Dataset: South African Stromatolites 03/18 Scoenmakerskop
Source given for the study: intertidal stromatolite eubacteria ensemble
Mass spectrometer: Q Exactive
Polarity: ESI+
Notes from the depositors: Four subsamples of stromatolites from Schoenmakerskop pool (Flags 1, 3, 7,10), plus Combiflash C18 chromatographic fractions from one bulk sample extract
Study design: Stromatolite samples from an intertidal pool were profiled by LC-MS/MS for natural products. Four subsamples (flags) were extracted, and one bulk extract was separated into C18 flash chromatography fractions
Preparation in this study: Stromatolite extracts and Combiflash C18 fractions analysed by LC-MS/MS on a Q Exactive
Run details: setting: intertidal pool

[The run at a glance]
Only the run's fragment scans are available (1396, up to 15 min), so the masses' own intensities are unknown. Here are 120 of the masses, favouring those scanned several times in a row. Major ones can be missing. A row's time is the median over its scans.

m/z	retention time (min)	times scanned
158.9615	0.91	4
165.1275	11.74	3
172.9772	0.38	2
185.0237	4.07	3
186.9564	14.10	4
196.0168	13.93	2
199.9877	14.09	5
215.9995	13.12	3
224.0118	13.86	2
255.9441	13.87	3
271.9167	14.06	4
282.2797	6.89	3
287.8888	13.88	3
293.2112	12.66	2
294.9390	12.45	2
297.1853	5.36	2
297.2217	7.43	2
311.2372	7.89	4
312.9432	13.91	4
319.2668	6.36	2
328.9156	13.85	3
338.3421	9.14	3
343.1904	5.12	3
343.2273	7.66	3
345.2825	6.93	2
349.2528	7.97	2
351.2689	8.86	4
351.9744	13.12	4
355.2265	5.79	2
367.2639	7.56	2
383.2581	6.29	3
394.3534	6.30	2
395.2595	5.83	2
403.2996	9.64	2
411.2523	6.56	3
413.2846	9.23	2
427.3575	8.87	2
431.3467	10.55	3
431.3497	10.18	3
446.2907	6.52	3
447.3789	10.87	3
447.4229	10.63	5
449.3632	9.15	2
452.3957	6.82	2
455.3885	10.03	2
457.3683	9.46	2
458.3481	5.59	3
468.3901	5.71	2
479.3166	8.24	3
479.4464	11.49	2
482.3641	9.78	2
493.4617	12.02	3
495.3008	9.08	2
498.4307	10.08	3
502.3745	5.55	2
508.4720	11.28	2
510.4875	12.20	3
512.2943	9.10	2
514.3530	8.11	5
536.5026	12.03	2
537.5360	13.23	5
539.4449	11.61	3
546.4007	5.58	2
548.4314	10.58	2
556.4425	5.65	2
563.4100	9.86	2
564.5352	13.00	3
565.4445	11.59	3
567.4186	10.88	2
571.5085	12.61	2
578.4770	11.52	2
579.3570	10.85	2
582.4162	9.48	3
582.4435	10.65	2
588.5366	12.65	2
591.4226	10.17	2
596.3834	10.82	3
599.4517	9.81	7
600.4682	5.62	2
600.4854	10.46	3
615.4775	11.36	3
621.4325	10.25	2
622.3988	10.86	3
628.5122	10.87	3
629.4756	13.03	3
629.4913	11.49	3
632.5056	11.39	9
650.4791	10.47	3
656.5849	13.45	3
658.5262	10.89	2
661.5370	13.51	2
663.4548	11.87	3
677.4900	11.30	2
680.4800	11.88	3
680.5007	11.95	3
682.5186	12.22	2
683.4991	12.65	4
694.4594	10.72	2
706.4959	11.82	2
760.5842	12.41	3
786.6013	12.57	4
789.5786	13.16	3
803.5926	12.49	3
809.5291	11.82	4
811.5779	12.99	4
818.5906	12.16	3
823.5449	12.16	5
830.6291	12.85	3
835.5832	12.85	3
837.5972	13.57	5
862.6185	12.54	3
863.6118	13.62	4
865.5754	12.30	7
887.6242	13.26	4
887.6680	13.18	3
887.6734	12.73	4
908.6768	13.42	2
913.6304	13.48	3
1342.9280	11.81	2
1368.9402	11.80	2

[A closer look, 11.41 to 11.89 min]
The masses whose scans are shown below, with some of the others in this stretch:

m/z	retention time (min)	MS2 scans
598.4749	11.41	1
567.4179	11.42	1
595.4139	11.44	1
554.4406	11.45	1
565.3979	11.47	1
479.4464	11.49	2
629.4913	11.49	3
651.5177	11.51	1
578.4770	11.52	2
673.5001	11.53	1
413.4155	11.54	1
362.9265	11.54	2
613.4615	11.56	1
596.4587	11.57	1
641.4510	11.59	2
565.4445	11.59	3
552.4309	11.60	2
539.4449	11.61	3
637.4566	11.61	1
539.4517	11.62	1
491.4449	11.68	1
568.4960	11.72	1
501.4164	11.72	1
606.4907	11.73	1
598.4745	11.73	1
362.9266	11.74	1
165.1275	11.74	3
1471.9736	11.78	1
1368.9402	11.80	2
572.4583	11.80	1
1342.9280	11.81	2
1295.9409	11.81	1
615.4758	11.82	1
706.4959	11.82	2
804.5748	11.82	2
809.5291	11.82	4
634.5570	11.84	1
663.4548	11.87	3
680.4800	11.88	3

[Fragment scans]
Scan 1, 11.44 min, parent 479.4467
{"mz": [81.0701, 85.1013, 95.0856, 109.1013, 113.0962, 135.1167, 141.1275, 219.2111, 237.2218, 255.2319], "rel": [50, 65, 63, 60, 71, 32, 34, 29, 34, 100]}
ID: Best ion formula, uncertain: C31H59O3+. (p = 0.82).
Peak assignments:
255.2319 C16H31O2+
237.2218 C16H29O+
219.2111 C16H27+
141.1275 C9H17O+
135.1167 C10H15+
113.0962 C7H13O+
109.1013 C8H13+
95.0856 C7H11+
85.1013 C6H13+
81.0701 C6H9+

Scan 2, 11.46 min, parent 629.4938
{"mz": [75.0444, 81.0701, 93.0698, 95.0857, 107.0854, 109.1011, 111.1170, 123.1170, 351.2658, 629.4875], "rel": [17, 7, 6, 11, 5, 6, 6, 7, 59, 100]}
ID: Small ions: 123.1170 C9H15+, 111.1170 C8H15+, 109.1011 C8H13+, 107.0854 C8H11+, 95.0857 C7H11+, 93.0698 C7H9+, 81.0701 C6H9+, 75.0444 C3H7O2+.

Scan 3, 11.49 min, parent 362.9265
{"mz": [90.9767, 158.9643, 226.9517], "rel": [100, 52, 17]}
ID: Reads as salt cluster ion. (p = 0.80)

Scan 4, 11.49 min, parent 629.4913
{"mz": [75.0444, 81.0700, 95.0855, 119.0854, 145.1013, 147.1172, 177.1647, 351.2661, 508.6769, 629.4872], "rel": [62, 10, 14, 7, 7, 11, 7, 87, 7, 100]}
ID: Ranked ion formulas (unconfirmed): C36H70O6P+ 0.71; C38H65N2O5+ 0.10. If right, neutral C36H69O6P, [M+H]+. Under C36H70O6P+: assigned product ions: 351.2661 C18H40O4P+, 177.1647 C13H21+, 147.1172 C11H15+, 145.1013 C11H13+, 119.0854 C9H11+, 95.0855 C7H11+, 81.0700 C6H9+, 75.0444 C3H7O2+.

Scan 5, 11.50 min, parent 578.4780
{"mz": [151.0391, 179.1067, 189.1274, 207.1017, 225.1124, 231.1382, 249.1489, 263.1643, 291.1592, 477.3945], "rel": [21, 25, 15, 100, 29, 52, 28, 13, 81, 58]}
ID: Ion C35H64NO5+, likely [M+NH4]+ of C35H60O5; structure open. (p = 0.99).
Peak assignments:
477.3945 C30H53O4+
291.1592 C17H23O4+
263.1643 C16H23O3+
249.1489 C15H21O3+
231.1382 C15H19O2+
225.1124 C12H17O4+
207.1017 C12H15O3+
189.1274 C13H17O+
179.1067 C11H15O2+
151.0391 C8H7O3+

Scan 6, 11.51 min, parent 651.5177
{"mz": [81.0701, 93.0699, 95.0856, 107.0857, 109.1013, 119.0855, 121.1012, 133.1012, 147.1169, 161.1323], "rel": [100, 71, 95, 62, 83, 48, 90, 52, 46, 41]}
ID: Ranked ion formulas (unconfirmed): C39H71O7+ 0.18; C43H71O2S+ 0.13. Small ions: 161.1323 C12H17+, 147.1169 C11H15+, 133.1012 C10H13+, 119.0855 C9H11+, 109.1013 C8H13+, 107.0857 C8H11+, 95.0856 C7H11+, 93.0699 C7H9+, 81.0701 C6H9+.

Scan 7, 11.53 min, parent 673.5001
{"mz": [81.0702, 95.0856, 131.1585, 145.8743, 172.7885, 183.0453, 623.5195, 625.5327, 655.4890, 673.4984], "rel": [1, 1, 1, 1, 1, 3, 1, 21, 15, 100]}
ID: Best ion formula, uncertain: C43H70NaO2S+. (p = 0.69).
Peak assignments:
673.4984 C43H70NaO2S+ precursor
655.4890 C43H68NaOS+
625.5327 C43H70NaO+
623.5195 C43H68NaO+
183.0453 C7H12NaO2S+
95.0856 C7H11+
81.0702 C6H9+

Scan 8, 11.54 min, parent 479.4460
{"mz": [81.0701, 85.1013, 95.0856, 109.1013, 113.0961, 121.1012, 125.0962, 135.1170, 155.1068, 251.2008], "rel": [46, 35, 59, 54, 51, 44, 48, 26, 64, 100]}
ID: Best ion formula, uncertain: C31H59O3+. This scan alone may not settle the call. (p = 0.75).
Peak assignments:
251.2008 C16H27O2+
155.1068 C9H15O2+
135.1170 C10H15+
125.0962 C8H13O+
113.0961 C7H13O+
109.1013 C8H13+
95.0856 C7H11+
85.1013 C6H13+
81.0701 C6H9+

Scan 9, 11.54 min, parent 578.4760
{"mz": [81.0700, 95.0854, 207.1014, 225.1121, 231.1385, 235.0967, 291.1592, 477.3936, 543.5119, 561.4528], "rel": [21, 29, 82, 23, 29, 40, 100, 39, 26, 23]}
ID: Ion C35H64NO5+, likely [M+NH4]+ of C35H60O5; structure open. This scan alone may not settle the call. (p = 0.89).
Peak assignments:
561.4528 C35H61O5+
477.3936 C30H53O4+
291.1592 C17H23O4+
235.0967 C13H15O4+
231.1385 C15H19O2+
225.1121 C12H17O4+
207.1014 C12H15O3+
95.0854 C7H11+
81.0700 C6H9+

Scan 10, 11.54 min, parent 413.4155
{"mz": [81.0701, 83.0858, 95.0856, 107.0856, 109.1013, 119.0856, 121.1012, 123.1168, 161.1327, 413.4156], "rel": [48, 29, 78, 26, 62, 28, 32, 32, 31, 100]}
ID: Best ion formula, uncertain: C30H53+. (p = 0.59).
Peak assignments:
413.4156 C30H53+ precursor
161.1327 C12H17+
123.1168 C9H15+
119.0856 C9H11+
109.1013 C8H13+
107.0856 C8H11+
95.0856 C7H11+
83.0858 C6H11+
81.0701 C6H9+

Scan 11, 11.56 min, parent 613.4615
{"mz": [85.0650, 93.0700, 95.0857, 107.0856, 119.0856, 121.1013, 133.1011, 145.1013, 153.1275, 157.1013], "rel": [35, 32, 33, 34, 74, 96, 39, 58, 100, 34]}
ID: Formula C42H60O3 ([M+H]+), rings plus double bonds: 13. No structure assigned.
Peak assignments:
157.1013 C12H13+
153.1275 C10H17O+
145.1013 C11H13+
133.1011 C10H13+
119.0856 C9H11+
107.0856 C8H11+
95.0857 C7H11+
93.0700 C7H9+
85.0650 C5H9O+

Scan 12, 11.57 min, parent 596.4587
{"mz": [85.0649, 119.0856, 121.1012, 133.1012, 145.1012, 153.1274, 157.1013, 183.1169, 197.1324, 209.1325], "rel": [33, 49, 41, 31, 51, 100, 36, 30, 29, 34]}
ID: Ranked ion formulas (unconfirmed): C40H58N3O+ 0.27. Small ions: 157.1013 C12H13+, 153.1274 C10H17O+, 145.1012 C11H13+, 133.1012 C10H13+, 119.0856 C9H11+, 85.0649 C5H9O+.

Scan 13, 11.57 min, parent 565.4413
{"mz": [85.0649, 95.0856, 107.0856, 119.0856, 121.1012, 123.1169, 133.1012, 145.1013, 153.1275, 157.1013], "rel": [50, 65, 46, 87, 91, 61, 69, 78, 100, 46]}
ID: Ranked ion formulas (unconfirmed): C41H57O+ 0.84. If right, neutral C41H56O, [M+H]+. Under C41H57O+: peaks explained: 157.1013 C12H13+, 153.1275 C10H17O+, 145.1013 C11H13+, 133.1012 C10H13+, 123.1169 C9H15+, 119.0856 C9H11+, 107.0856 C8H11+, 95.0856 C7H11+, 85.0649 C5H9O+.

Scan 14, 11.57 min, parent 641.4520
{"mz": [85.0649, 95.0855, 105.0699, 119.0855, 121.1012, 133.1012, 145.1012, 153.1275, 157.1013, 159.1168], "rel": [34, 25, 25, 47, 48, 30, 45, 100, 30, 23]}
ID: Ranked ion formulas (unconfirmed): C38H61N2O6+ 0.19. Small ions: 159.1168 C12H15+, 157.1013 C12H13+, 153.1275 C10H17O+, 145.1012 C11H13+, 133.1012 C10H13+, 119.0855 C9H11+, 105.0699 C8H9+, 95.0855 C7H11+, 85.0649 C5H9O+.

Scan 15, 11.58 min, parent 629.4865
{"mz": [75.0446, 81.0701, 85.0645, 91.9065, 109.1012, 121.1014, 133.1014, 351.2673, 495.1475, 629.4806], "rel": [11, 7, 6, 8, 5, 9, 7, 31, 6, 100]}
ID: Small ions: 133.1014 C10H13+, 109.1012 C8H13+, 81.0701 C6H9+, 75.0446 C3H7O2+.

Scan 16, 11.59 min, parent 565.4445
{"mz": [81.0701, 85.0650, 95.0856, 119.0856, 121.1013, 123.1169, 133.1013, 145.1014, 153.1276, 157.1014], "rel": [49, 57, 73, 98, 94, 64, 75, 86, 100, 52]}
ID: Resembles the [M+H]+ spectrum of 2alpha,3beta,12alpha,21,24(R),25-Hexahydroxylanost-8-ene (CC(C)(O)C(O)CCC(CO)C1CCC2(C)C3=C(CC(O)C12C)C1(C)CC(O)C(O)C(C)(C)C1CC3, m/z 509.3837); the precursor differs by +C4H8. (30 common, 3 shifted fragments) That gives C34H60O6 ([M+H]+). The formula is firmer than the structure.
Peak assignments:
157.1014 C12H13+
145.1014 C11H13+
133.1013 C10H13+
123.1169 C9H15+
119.0856 C9H11+
95.0856 C7H11+
85.0650 C5H9O+
81.0701 C6H9+

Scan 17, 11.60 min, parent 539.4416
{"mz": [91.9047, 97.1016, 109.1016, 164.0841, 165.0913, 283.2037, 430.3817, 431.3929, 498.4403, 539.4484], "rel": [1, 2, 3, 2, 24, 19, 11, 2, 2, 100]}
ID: Small ions: 109.1016 C8H13+, 97.1016 C7H13+.

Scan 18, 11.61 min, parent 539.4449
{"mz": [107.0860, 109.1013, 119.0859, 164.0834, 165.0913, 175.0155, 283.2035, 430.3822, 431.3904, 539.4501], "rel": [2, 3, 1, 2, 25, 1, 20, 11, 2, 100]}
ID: Small ions: 119.0859 C9H11+, 109.1013 C8H13+, 107.0860 C8H11+.

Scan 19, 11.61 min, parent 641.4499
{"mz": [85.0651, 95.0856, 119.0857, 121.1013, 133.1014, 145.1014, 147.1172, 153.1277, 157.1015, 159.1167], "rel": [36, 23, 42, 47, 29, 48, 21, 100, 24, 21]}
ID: Ranked ion formulas (unconfirmed): C32H65O12+ 0.28. Small ions: 159.1167 C12H15+, 157.1015 C12H13+, 153.1277 C10H17O+, 147.1172 C11H15+, 145.1014 C11H13+, 133.1014 C10H13+, 119.0857 C9H11+, 95.0856 C7H11+, 85.0651 C5H9O+.

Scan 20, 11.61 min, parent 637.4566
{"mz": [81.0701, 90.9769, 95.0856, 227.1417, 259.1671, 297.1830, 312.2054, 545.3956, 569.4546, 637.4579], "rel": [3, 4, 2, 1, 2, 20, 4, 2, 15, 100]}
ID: Ion C42H62NaO3+, likely [M+Na]+ of C42H62O3; structure open. Another ion of the same compound would help confirm this. (p = 0.81).
Peak assignments:
637.4579 C42H62NaO3+ precursor
545.3956 C35H54NaO3+
312.2054 C19H29NaO2+•
297.1830 C18H26NaO2+
259.1671 C15H24NaO2+
227.1417 C14H20NaO+
95.0856 C7H11+
81.0701 C6H9+

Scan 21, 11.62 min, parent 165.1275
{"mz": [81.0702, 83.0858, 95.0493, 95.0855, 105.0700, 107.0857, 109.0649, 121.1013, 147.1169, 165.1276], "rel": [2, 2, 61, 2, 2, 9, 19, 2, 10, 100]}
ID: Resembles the [M+H]+ spectrum of Cashmeran (CC1C(C)(C)C2=C(C(=O)CCC2)C1(C)C, m/z 207.1743); the precursor differs by -C3H6. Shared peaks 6, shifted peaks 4. So [M+H]+ of C11H16O. The formula is firmer than the structure.
Peak assignments:
165.1276 C11H17O+ precursor
147.1169 C11H15+
109.0649 C7H9O+
107.0857 C8H11+
105.0700 C8H9+
95.0855 C7H11+
95.0493 C6H7O+
81.0702 C6H9+

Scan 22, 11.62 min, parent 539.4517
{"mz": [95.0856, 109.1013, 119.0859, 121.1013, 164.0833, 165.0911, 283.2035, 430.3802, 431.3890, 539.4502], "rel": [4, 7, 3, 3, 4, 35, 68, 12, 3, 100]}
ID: Small ions: 109.1013 C8H13+, 95.0856 C7H11+.

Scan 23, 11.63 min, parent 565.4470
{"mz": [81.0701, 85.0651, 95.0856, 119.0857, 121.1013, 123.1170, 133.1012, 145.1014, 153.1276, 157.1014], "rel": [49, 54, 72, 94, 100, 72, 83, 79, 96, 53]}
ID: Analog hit: 2alpha,3beta,12alpha,21,24(R),25-Hexahydroxylanost-8-ene | CC(C)(O)C(O)CCC(CO)C1CCC2(C)C3=C(CC(O)C12C)C1(C)CC(O)C(O)C(C)(C)C1CC3 | [M+H]+ | delta +56.0626 | +C4H8. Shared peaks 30, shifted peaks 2. That gives C34H60O6 ([M+H]+). The link is tentative.
Peak assignments:
157.1014 C12H13+
145.1014 C11H13+
133.1012 C10H13+
123.1170 C9H15+
119.0857 C9H11+
95.0856 C7H11+
85.0651 C5H9O+
81.0701 C6H9+

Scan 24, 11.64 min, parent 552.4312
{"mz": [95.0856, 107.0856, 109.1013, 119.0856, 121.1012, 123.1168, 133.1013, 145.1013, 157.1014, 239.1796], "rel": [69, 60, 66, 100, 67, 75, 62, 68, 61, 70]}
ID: Ranked ion formulas (unconfirmed): C29H62NO6S+ 0.09. Small ions: 157.1014 C12H13+, 145.1013 C11H13+, 133.1013 C10H13+, 123.1168 C9H15+, 119.0856 C9H11+, 109.1013 C8H13+, 107.0856 C8H11+, 95.0856 C7H11+.

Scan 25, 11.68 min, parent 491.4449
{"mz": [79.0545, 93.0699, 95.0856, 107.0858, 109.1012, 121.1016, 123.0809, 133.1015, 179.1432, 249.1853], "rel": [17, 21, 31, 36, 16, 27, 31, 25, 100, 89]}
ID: Best ion formula, uncertain: C32H59O3+. This scan alone may not settle the call. (p = 0.63).
Peak assignments:
249.1853 C16H25O2+
179.1432 C12H19O+
133.1015 C10H13+
123.0809 C8H11O+
109.1012 C8H13+
107.0858 C8H11+
95.0856 C7H11+
93.0699 C7H9+
79.0545 C6H7+

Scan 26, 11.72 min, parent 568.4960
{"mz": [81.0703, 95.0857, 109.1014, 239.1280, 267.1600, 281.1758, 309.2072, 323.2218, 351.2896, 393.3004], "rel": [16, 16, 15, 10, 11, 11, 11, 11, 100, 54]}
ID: Best ion formula, uncertain: C34H66NO5+.
Peak assignments:
351.2896 C22H39O3+
309.2072 C18H29O4+
281.1758 C16H25O4+
267.1600 C15H23O4+
239.1280 C13H19O4+
109.1014 C8H13+
95.0857 C7H11+
81.0703 C6H9+

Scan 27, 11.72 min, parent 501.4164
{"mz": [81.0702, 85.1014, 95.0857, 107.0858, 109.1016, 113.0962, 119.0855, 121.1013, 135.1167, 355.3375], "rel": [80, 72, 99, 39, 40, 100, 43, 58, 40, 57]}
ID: Ranked ion formulas (unconfirmed): C29H57O6+ 0.86. If right, neutral C29H56O6, [M+H]+. Under C29H57O6+: peaks explained: 355.3375 C26H43+, 135.1167 C10H15+, 119.0855 C9H11+, 113.0962 C7H13O+, 109.1016 C8H13+, 107.0858 C8H11+, 95.0857 C7H11+, 85.1014 C6H13+, 81.0702 C6H9+.

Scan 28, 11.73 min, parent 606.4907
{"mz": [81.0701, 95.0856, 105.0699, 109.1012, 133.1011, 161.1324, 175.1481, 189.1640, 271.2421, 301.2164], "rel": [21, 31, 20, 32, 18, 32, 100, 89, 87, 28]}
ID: Ranked ion formulas (unconfirmed): C40H64NO3+ 0.46. Small ions: 161.1324 C12H17+, 133.1011 C10H13+, 109.1012 C8H13+, 105.0699 C8H9+, 95.0856 C7H11+, 81.0701 C6H9+.

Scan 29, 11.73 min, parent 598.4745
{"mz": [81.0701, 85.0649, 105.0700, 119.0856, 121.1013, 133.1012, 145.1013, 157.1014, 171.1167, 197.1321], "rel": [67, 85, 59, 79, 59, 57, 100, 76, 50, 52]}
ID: Ranked ion formulas (unconfirmed): C38H65NO2P+ 0.08. Small ions: 171.1167 C13H15+, 157.1014 C12H13+, 145.1013 C11H13+, 133.1012 C10H13+, 119.0856 C9H11+, 105.0700 C8H9+, 85.0649 C5H9O+, 81.0701 C6H9+.

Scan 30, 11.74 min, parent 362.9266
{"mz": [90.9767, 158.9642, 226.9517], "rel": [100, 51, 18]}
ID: Reads as salt cluster ion. (p = 0.80)

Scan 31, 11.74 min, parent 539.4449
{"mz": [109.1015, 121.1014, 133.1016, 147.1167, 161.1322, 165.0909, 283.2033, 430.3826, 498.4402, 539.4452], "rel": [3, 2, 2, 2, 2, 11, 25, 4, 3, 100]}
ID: Small ions: 161.1322 C12H17+, 147.1167 C11H15+, 133.1016 C10H13+, 109.1015 C8H13+.

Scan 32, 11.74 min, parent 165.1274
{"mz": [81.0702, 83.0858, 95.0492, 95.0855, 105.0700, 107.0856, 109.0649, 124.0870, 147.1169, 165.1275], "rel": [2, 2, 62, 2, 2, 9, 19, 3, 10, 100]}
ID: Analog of Cashmeran (CC1C(C)(C)C2=C(C(=O)CCC2)C1(C)C); mass difference -42.0470, -C3H6. (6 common, 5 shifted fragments) Ion C11H17O+, neutral C11H16O. The link is tentative.
Peak assignments:
165.1275 C11H17O+ precursor
147.1169 C11H15+
109.0649 C7H9O+
107.0856 C8H11+
105.0700 C8H9+
95.0855 C7H11+
95.0492 C6H7O+
81.0702 C6H9+

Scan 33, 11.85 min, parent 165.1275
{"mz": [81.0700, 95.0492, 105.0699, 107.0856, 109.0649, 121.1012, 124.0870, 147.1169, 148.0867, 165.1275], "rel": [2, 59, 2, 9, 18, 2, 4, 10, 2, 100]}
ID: Ion formula C11H17O+; adduct and structure open. (p = 1.00).
Peak assignments:
165.1275 C11H17O+ precursor
147.1169 C11H15+
109.0649 C7H9O+
107.0856 C8H11+
105.0699 C8H9+
95.0492 C6H7O+

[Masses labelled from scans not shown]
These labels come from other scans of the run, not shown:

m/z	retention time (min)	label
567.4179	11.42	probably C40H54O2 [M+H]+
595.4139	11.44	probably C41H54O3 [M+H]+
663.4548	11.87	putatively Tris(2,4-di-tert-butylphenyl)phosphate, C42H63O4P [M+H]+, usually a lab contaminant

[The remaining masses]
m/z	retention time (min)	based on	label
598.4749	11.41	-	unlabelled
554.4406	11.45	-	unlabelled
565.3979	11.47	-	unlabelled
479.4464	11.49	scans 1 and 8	tentatively C31H59O3+
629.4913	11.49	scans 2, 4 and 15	unlabelled
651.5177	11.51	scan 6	unlabelled
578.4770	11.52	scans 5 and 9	probably C35H60O5 [M+NH4]+
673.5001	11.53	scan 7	tentatively C43H70NaO2S+
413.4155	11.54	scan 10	tentatively C30H53+
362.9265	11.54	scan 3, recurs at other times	probably a salt cluster ion (perhaps background, or a peak's tail)
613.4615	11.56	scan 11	probably C42H60O3 [M+H]+
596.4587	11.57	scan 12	unlabelled
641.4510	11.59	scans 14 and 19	unlabelled
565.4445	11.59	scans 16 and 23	probably C34H60O6 [M+H]+
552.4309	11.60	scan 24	unlabelled
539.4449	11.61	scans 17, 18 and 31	unlabelled
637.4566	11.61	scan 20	probably C42H62O3 [M+Na]+
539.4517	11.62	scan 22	unlabelled
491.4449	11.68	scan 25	tentatively C32H59O3+
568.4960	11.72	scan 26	tentatively C34H66NO5+
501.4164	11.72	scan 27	unlabelled
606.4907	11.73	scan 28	unlabelled
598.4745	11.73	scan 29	unlabelled
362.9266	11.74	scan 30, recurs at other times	probably a salt cluster ion (perhaps background, or a peak's tail)
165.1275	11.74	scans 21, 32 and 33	probably C11H16O [M+H]+
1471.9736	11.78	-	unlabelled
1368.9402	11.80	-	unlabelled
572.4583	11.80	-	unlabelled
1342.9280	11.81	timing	probably [2M+NH4]+ of the molecule that gives 663.4548 (putatively Tris(2,4-di-tert-butylphenyl)phosphate), usually a lab contaminant
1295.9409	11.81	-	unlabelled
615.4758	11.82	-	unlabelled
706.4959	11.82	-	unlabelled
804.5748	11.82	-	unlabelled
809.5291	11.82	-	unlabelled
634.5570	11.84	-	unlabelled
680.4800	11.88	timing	probably [M+NH4]+ of the molecule that gives 663.4548 (putatively Tris(2,4-di-tert-butylphenyl)phosphate), usually a lab contaminant

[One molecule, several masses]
- At 11.87 min, 3 masses probably come from one molecule, putatively Tris(2,4-di-tert-butylphenyl)phosphate (C42H63O4P), usually a lab contaminant: 663.4548 [M+H]+, 680.4800 [M+NH4]+ and 1342.9280 [2M+NH4]+.